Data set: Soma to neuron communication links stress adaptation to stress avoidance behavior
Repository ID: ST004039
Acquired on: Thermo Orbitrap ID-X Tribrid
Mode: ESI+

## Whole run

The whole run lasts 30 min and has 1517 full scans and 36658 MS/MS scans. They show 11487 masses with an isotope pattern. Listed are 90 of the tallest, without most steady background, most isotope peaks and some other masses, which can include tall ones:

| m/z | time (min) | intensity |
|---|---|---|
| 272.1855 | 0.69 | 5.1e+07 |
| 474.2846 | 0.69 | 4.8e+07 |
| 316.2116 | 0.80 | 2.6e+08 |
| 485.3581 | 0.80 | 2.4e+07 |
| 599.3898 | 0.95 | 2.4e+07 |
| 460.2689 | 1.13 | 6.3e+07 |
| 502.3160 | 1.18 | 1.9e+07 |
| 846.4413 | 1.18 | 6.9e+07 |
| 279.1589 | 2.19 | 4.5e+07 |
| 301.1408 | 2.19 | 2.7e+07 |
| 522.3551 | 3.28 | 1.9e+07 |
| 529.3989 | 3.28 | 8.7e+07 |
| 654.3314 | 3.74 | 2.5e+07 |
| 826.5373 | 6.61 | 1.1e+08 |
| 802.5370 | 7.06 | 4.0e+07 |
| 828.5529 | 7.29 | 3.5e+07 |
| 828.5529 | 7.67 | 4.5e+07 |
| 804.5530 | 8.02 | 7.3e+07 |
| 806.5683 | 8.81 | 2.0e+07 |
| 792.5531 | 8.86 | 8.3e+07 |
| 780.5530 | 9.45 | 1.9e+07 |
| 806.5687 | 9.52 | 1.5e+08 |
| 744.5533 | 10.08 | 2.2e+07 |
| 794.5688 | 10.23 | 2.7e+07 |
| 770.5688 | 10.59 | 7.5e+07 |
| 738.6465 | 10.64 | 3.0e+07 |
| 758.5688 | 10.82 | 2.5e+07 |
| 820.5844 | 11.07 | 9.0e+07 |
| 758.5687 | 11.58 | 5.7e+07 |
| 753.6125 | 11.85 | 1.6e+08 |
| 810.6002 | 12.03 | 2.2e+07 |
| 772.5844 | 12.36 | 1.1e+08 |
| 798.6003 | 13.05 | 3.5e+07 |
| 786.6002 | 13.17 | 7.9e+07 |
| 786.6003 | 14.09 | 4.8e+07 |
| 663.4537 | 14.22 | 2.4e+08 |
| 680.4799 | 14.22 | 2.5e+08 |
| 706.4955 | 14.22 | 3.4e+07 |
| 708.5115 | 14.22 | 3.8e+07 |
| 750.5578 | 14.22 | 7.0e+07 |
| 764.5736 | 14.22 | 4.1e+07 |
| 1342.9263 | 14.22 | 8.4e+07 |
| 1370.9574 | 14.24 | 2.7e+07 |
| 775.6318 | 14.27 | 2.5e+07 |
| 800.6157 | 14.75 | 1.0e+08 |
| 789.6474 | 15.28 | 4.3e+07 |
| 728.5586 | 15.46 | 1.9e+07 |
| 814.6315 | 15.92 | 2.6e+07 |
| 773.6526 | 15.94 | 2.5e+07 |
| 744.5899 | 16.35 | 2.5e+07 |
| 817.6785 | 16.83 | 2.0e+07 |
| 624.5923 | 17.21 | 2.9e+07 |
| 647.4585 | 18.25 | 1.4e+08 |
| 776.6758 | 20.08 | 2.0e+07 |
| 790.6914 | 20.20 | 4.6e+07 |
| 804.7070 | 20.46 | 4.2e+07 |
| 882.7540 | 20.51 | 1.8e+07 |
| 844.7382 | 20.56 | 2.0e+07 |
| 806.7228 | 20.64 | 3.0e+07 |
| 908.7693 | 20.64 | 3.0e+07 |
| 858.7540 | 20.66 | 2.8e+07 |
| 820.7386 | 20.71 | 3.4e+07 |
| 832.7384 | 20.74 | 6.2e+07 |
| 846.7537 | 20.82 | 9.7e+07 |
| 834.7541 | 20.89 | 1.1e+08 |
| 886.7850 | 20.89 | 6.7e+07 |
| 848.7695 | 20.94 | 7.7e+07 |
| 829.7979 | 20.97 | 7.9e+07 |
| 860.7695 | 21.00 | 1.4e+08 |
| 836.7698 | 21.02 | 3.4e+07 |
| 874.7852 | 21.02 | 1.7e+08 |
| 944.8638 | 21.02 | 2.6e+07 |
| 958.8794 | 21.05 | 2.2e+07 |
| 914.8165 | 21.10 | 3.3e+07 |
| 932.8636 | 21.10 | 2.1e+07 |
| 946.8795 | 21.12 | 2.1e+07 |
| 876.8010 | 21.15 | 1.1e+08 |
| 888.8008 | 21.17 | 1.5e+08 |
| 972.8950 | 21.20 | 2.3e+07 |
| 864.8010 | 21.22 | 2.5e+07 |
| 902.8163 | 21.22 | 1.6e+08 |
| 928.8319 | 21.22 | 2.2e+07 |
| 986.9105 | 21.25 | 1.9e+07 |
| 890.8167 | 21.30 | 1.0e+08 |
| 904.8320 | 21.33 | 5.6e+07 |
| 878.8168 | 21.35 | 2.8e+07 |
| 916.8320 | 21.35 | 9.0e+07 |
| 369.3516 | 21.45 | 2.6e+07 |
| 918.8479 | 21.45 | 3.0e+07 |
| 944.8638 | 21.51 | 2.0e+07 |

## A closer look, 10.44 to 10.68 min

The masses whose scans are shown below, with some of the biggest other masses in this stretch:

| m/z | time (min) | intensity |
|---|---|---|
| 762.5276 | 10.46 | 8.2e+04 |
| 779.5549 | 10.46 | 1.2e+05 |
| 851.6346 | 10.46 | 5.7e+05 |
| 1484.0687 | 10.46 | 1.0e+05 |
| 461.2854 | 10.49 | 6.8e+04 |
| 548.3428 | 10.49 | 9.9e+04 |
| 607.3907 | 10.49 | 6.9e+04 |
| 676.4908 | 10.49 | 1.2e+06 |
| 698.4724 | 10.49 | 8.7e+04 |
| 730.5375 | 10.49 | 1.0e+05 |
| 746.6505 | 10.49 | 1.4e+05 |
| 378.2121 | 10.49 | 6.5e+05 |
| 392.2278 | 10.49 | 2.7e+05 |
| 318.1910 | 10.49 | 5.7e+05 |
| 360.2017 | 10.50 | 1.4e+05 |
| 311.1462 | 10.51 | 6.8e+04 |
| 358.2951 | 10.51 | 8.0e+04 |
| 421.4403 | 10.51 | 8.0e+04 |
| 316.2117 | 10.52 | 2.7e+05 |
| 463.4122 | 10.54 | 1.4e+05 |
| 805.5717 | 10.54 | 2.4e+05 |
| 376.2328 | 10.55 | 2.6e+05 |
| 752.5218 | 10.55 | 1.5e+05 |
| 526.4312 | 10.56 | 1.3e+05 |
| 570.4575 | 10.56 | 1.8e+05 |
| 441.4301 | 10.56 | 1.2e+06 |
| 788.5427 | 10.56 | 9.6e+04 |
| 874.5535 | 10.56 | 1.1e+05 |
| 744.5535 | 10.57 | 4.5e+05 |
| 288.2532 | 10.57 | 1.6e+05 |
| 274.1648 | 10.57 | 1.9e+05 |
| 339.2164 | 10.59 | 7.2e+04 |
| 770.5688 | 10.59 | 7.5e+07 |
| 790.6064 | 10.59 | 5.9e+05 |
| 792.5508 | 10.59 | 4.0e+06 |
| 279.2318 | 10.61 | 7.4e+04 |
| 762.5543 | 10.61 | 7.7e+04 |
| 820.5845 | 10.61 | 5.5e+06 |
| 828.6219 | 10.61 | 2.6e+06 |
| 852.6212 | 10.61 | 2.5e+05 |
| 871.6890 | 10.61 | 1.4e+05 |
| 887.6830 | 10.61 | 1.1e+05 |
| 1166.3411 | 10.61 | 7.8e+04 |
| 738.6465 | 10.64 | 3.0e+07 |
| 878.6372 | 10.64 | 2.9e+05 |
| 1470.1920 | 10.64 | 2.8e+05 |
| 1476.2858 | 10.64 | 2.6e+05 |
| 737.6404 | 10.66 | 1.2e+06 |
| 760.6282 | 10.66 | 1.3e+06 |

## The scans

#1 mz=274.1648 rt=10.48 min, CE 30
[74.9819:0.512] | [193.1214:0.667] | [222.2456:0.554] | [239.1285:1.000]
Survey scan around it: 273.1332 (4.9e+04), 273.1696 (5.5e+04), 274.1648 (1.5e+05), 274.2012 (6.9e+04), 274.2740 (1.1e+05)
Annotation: Ion formula probably C13H24NO5+. The spectrum may be mixed.

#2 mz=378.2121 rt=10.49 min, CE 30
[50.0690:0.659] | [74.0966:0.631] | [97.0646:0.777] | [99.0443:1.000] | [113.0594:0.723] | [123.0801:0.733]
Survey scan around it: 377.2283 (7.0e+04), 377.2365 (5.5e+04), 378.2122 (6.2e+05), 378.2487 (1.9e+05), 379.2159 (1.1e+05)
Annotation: Ion formula C17H32NO8+; adduct and structure open. This scan alone may not settle the call. Confidence 0.96.
Assigned peaks:
  123.0801: C8H11O+
  113.0594: C6H9O2+
  99.0443: C5H7O2+
  97.0646: C6H9O+

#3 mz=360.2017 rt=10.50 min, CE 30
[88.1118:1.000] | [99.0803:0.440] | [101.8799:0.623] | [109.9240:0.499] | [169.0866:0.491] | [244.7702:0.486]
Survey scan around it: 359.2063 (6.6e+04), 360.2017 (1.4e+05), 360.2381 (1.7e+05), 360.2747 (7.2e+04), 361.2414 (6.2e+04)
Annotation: Ion formula probably C17H30NO7+. This ion alone may not settle the call. The spectrum may be mixed.

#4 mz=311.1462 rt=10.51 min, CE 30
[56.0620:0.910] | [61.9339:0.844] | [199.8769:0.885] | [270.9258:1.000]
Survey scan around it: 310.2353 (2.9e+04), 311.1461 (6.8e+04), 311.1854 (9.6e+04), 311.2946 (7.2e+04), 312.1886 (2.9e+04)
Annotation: Ion formula probably C14H24NaO6+. This ion alone may not settle the call. Some main peaks are unassigned, so the spectrum may be mixed. The spectrum may be mixed.

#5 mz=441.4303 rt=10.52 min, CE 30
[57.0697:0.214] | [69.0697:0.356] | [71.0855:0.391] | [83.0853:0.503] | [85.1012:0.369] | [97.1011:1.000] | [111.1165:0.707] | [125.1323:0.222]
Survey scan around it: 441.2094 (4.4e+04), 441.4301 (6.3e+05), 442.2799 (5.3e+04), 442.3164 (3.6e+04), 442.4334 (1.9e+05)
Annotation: Ion formula C28H57O3+; adduct and structure open. Confidence 0.97.
Assigned peaks:
  125.1323: C9H17+
  111.1165: C8H15+
  97.1011: C7H13+
  85.1012: C6H13+
  83.0853: C6H11+
  71.0855: C5H11+
  69.0697: C5H9+
  57.0697: C4H9+

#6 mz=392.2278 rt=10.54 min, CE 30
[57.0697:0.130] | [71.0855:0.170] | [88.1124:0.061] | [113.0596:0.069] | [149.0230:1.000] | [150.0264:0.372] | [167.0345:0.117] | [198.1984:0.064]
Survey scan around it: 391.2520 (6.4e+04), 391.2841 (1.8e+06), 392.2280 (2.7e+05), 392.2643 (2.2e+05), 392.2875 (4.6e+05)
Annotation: Ion formula probably C18H34NO8+. The call may need more than this one scan. Confidence 0.73. The spectrum may be mixed.
Assigned peaks:
  167.0345: C8H7O4+
  149.0230: C8H5O3+
  113.0596: C6H9O2+
  71.0855: C5H11+
  57.0697: C4H9+

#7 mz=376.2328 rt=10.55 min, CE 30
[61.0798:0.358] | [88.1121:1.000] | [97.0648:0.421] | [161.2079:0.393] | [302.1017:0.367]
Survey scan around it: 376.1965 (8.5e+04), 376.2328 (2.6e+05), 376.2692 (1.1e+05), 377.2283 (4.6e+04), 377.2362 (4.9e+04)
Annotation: Ion formula probably C18H34NO7+. This scan alone may not settle the call. Confidence 0.88.
Assigned peaks:
  97.0648: C6H9O+
  88.1121: C5H14N+

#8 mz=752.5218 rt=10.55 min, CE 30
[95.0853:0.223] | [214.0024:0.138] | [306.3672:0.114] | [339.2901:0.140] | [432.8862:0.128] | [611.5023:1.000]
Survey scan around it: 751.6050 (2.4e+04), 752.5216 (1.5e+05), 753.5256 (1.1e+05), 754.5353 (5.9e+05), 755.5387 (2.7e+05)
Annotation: [M+H]+ of PE 37:5, C42H74NO8P (rule-based lipid annotation).
Assigned peaks:
  611.5023: C40H67O4+
  214.0024: C8H7O5P+•
  95.0853: C7H11+

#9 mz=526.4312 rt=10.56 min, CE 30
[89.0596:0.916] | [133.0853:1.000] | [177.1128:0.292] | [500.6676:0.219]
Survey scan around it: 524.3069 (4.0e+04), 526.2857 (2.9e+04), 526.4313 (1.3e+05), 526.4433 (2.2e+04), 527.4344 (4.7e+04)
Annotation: Ion C27H60NO8+, likely [M+NH4]+ of C27H56O8; structure open. Confidence 0.95.
Chance of each structure for C27H56O8 [M+NH4]+:
  CCCCCCCCCCCCCOCCOCCOCCOCCOCCOCCOCCO, p=19%
  CCCCCCCCCCCC(C)OCCOCCOCCOCCOCCOCCOCCO (in silico), p=10%
  not listed, p=71%

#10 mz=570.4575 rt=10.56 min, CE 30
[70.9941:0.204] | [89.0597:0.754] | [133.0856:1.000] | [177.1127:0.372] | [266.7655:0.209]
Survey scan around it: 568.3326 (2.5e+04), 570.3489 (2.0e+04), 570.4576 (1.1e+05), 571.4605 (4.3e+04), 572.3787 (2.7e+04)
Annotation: Ion formula probably C29H64NO9+. Confidence 0.62.
Assigned peaks:
  177.1127: C8H17O4+
  133.0856: C6H13O3+
  89.0597: C4H9O2+

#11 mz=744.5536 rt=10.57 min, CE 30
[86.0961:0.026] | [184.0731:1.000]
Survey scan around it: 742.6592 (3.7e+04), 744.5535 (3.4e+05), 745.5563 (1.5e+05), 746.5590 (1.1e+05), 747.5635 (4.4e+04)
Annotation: Ion formula C41H79NO8P+; adduct and structure open. Confidence 1.00. Likely class: Glycerophospholipids.
Assigned peaks:
  184.0731: C5H15NO4P+

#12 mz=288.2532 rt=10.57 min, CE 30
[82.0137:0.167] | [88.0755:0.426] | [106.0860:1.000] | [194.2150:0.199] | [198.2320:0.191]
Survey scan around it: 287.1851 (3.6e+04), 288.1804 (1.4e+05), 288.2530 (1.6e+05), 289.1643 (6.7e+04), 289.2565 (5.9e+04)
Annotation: Ion C16H34NO3+, likely [M+H]+ of C16H33NO3; structure open. Confidence 0.87. The spectrum may be mixed.
Chance of each structure for C16H33NO3 [M+H]+:
  Lauryl diethanolamide, CCCCCCCCCCCC(=O)N(CCO)CCO, p=32%
  not listed, p=68%
Assigned peaks:
  106.0860: C4H12NO2+
  88.0755: C4H10NO+

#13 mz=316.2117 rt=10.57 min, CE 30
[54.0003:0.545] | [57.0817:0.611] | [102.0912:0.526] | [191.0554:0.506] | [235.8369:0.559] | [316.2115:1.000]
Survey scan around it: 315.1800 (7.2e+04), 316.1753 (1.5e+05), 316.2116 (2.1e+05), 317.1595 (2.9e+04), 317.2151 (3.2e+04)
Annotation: Ion formula probably C16H30NO5+. This scan alone may not settle the call. Some main peaks are unassigned, so the spectrum may be mixed.

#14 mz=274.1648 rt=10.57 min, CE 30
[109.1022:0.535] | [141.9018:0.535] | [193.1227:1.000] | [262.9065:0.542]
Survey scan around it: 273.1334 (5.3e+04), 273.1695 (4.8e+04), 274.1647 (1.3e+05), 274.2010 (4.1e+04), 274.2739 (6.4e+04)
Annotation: Ion formula probably C13H24NO5+. This scan alone may not settle the call.

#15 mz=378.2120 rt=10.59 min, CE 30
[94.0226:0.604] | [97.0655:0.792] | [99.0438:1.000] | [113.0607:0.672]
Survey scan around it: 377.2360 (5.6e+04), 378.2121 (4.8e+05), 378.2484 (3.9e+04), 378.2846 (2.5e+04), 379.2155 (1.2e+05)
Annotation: Ion C17H32NO8+, likely [M+NH4]+ of C17H28O8; structure open. This scan alone may not settle the call. Confidence 0.86.
Chance of each structure for C17H28O8 [M+NH4]+:
  C(OCC(COCC1CO1)(COCC1CO1)COCC1CO1)C1CO1, p=34%
  CCC(=O)OCC(COC(=O)CC)(COC(=O)CC)COC(=O)CC, p=5%
  not listed, p=61%
Assigned peaks:
  99.0438: C5H7O2+
  97.0655: C6H9O+

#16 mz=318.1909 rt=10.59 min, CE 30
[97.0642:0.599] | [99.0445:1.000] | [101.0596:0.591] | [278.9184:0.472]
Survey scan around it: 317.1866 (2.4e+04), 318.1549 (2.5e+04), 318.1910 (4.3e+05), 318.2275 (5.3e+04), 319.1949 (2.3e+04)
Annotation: Ion formula probably C15H28NO6+. Confidence 0.89.
Assigned peaks:
  101.0596: C5H9O2+
  99.0445: C5H7O2+
  97.0642: C6H9O+

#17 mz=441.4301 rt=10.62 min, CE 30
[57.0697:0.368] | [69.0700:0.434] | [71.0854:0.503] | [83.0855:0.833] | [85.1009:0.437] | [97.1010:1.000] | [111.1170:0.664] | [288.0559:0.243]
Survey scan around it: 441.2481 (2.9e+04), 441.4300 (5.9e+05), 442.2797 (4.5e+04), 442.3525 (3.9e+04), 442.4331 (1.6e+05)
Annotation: Ion formula C28H57O3+; adduct and structure open. Confidence 0.97.
Assigned peaks:
  111.1170: C8H15+
  97.1010: C7H13+
  85.1009: C6H13+
  83.0855: C6H11+
  71.0854: C5H11+
  69.0700: C5H9+
  57.0697: C4H9+

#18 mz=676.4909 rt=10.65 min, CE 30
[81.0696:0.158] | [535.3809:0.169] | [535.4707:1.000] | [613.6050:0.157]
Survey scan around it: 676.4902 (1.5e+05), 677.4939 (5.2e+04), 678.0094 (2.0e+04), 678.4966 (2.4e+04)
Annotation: Ion formula C36H71NO8P+; adduct and structure open. Confidence 0.98.
Assigned peaks:
  535.4707: C34H63O4+
  81.0696: C6H9+

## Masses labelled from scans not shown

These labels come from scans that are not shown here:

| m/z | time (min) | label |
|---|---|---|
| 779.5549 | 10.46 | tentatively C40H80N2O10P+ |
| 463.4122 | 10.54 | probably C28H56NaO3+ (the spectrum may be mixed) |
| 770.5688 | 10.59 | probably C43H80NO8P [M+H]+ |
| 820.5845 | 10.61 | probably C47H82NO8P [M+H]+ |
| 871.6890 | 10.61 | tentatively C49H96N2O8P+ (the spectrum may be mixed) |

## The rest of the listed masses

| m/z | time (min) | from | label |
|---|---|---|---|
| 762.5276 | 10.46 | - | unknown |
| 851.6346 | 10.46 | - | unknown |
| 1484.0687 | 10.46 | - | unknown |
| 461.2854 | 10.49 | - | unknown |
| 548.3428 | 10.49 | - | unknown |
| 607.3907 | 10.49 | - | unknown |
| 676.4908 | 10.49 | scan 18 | C36H71NO8P+ |
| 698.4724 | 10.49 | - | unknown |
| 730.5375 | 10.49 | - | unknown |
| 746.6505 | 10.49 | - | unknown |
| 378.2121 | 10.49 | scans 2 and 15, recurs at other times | probably C17H28O8 [M+NH4]+ (perhaps background, or a peak's tail) |
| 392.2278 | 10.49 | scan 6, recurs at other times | tentatively C18H34NO8+ (the spectrum may be mixed) (perhaps background, or a peak's tail) |
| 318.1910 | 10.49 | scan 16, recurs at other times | tentatively C15H28NO6+ (perhaps background, or a peak's tail) |
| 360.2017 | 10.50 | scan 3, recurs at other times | tentatively C17H30NO7+ (the spectrum may be mixed) (perhaps background, or a peak's tail) |
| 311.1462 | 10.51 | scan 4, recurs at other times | tentatively C14H24NaO6+ (the spectrum may be mixed) (perhaps background, or a peak's tail) |
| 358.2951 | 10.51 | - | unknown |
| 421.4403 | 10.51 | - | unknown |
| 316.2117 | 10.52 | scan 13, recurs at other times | tentatively C16H30NO5+ (the spectrum may be mixed) (perhaps background, or a peak's tail) |
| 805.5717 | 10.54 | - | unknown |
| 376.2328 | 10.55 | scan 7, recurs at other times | tentatively C18H34NO7+ (perhaps background, or a peak's tail) |
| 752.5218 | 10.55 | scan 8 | PE 37:5, C42H74NO8P [M+H]+ |
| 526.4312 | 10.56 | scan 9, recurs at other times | probably C27H56O8 [M+NH4]+ (perhaps background, or a peak's tail) |
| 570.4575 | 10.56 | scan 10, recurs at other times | tentatively C29H64NO9+ (perhaps background, or a peak's tail) |
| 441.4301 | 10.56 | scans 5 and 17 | C28H57O3+ |
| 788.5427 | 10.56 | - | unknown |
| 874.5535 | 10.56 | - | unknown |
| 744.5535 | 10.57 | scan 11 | C41H79NO8P+ |
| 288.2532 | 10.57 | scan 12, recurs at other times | probably C16H33NO3 [M+H]+ (the spectrum may be mixed) (perhaps background, or a peak's tail) |
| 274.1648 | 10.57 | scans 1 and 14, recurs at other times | tentatively C13H24NO5+ (the spectrum may be mixed) (perhaps background, or a peak's tail) |
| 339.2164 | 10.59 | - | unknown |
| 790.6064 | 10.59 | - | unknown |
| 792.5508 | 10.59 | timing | probably [M+Na]+ of the molecule that gives 770.5688 (C43H80NO8P) |
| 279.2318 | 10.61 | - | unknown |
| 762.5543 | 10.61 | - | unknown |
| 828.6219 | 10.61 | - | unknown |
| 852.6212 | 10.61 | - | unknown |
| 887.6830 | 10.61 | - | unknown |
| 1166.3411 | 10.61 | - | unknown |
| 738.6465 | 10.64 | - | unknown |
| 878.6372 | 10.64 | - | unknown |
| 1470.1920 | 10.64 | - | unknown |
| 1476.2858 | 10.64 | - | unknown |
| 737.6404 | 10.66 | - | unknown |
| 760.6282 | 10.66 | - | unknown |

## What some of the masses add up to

- At 10.59 min, 2 masses probably come from one molecule, C43H80NO8P: 770.5688 [M+H]+ and 792.5508 [M+Na]+.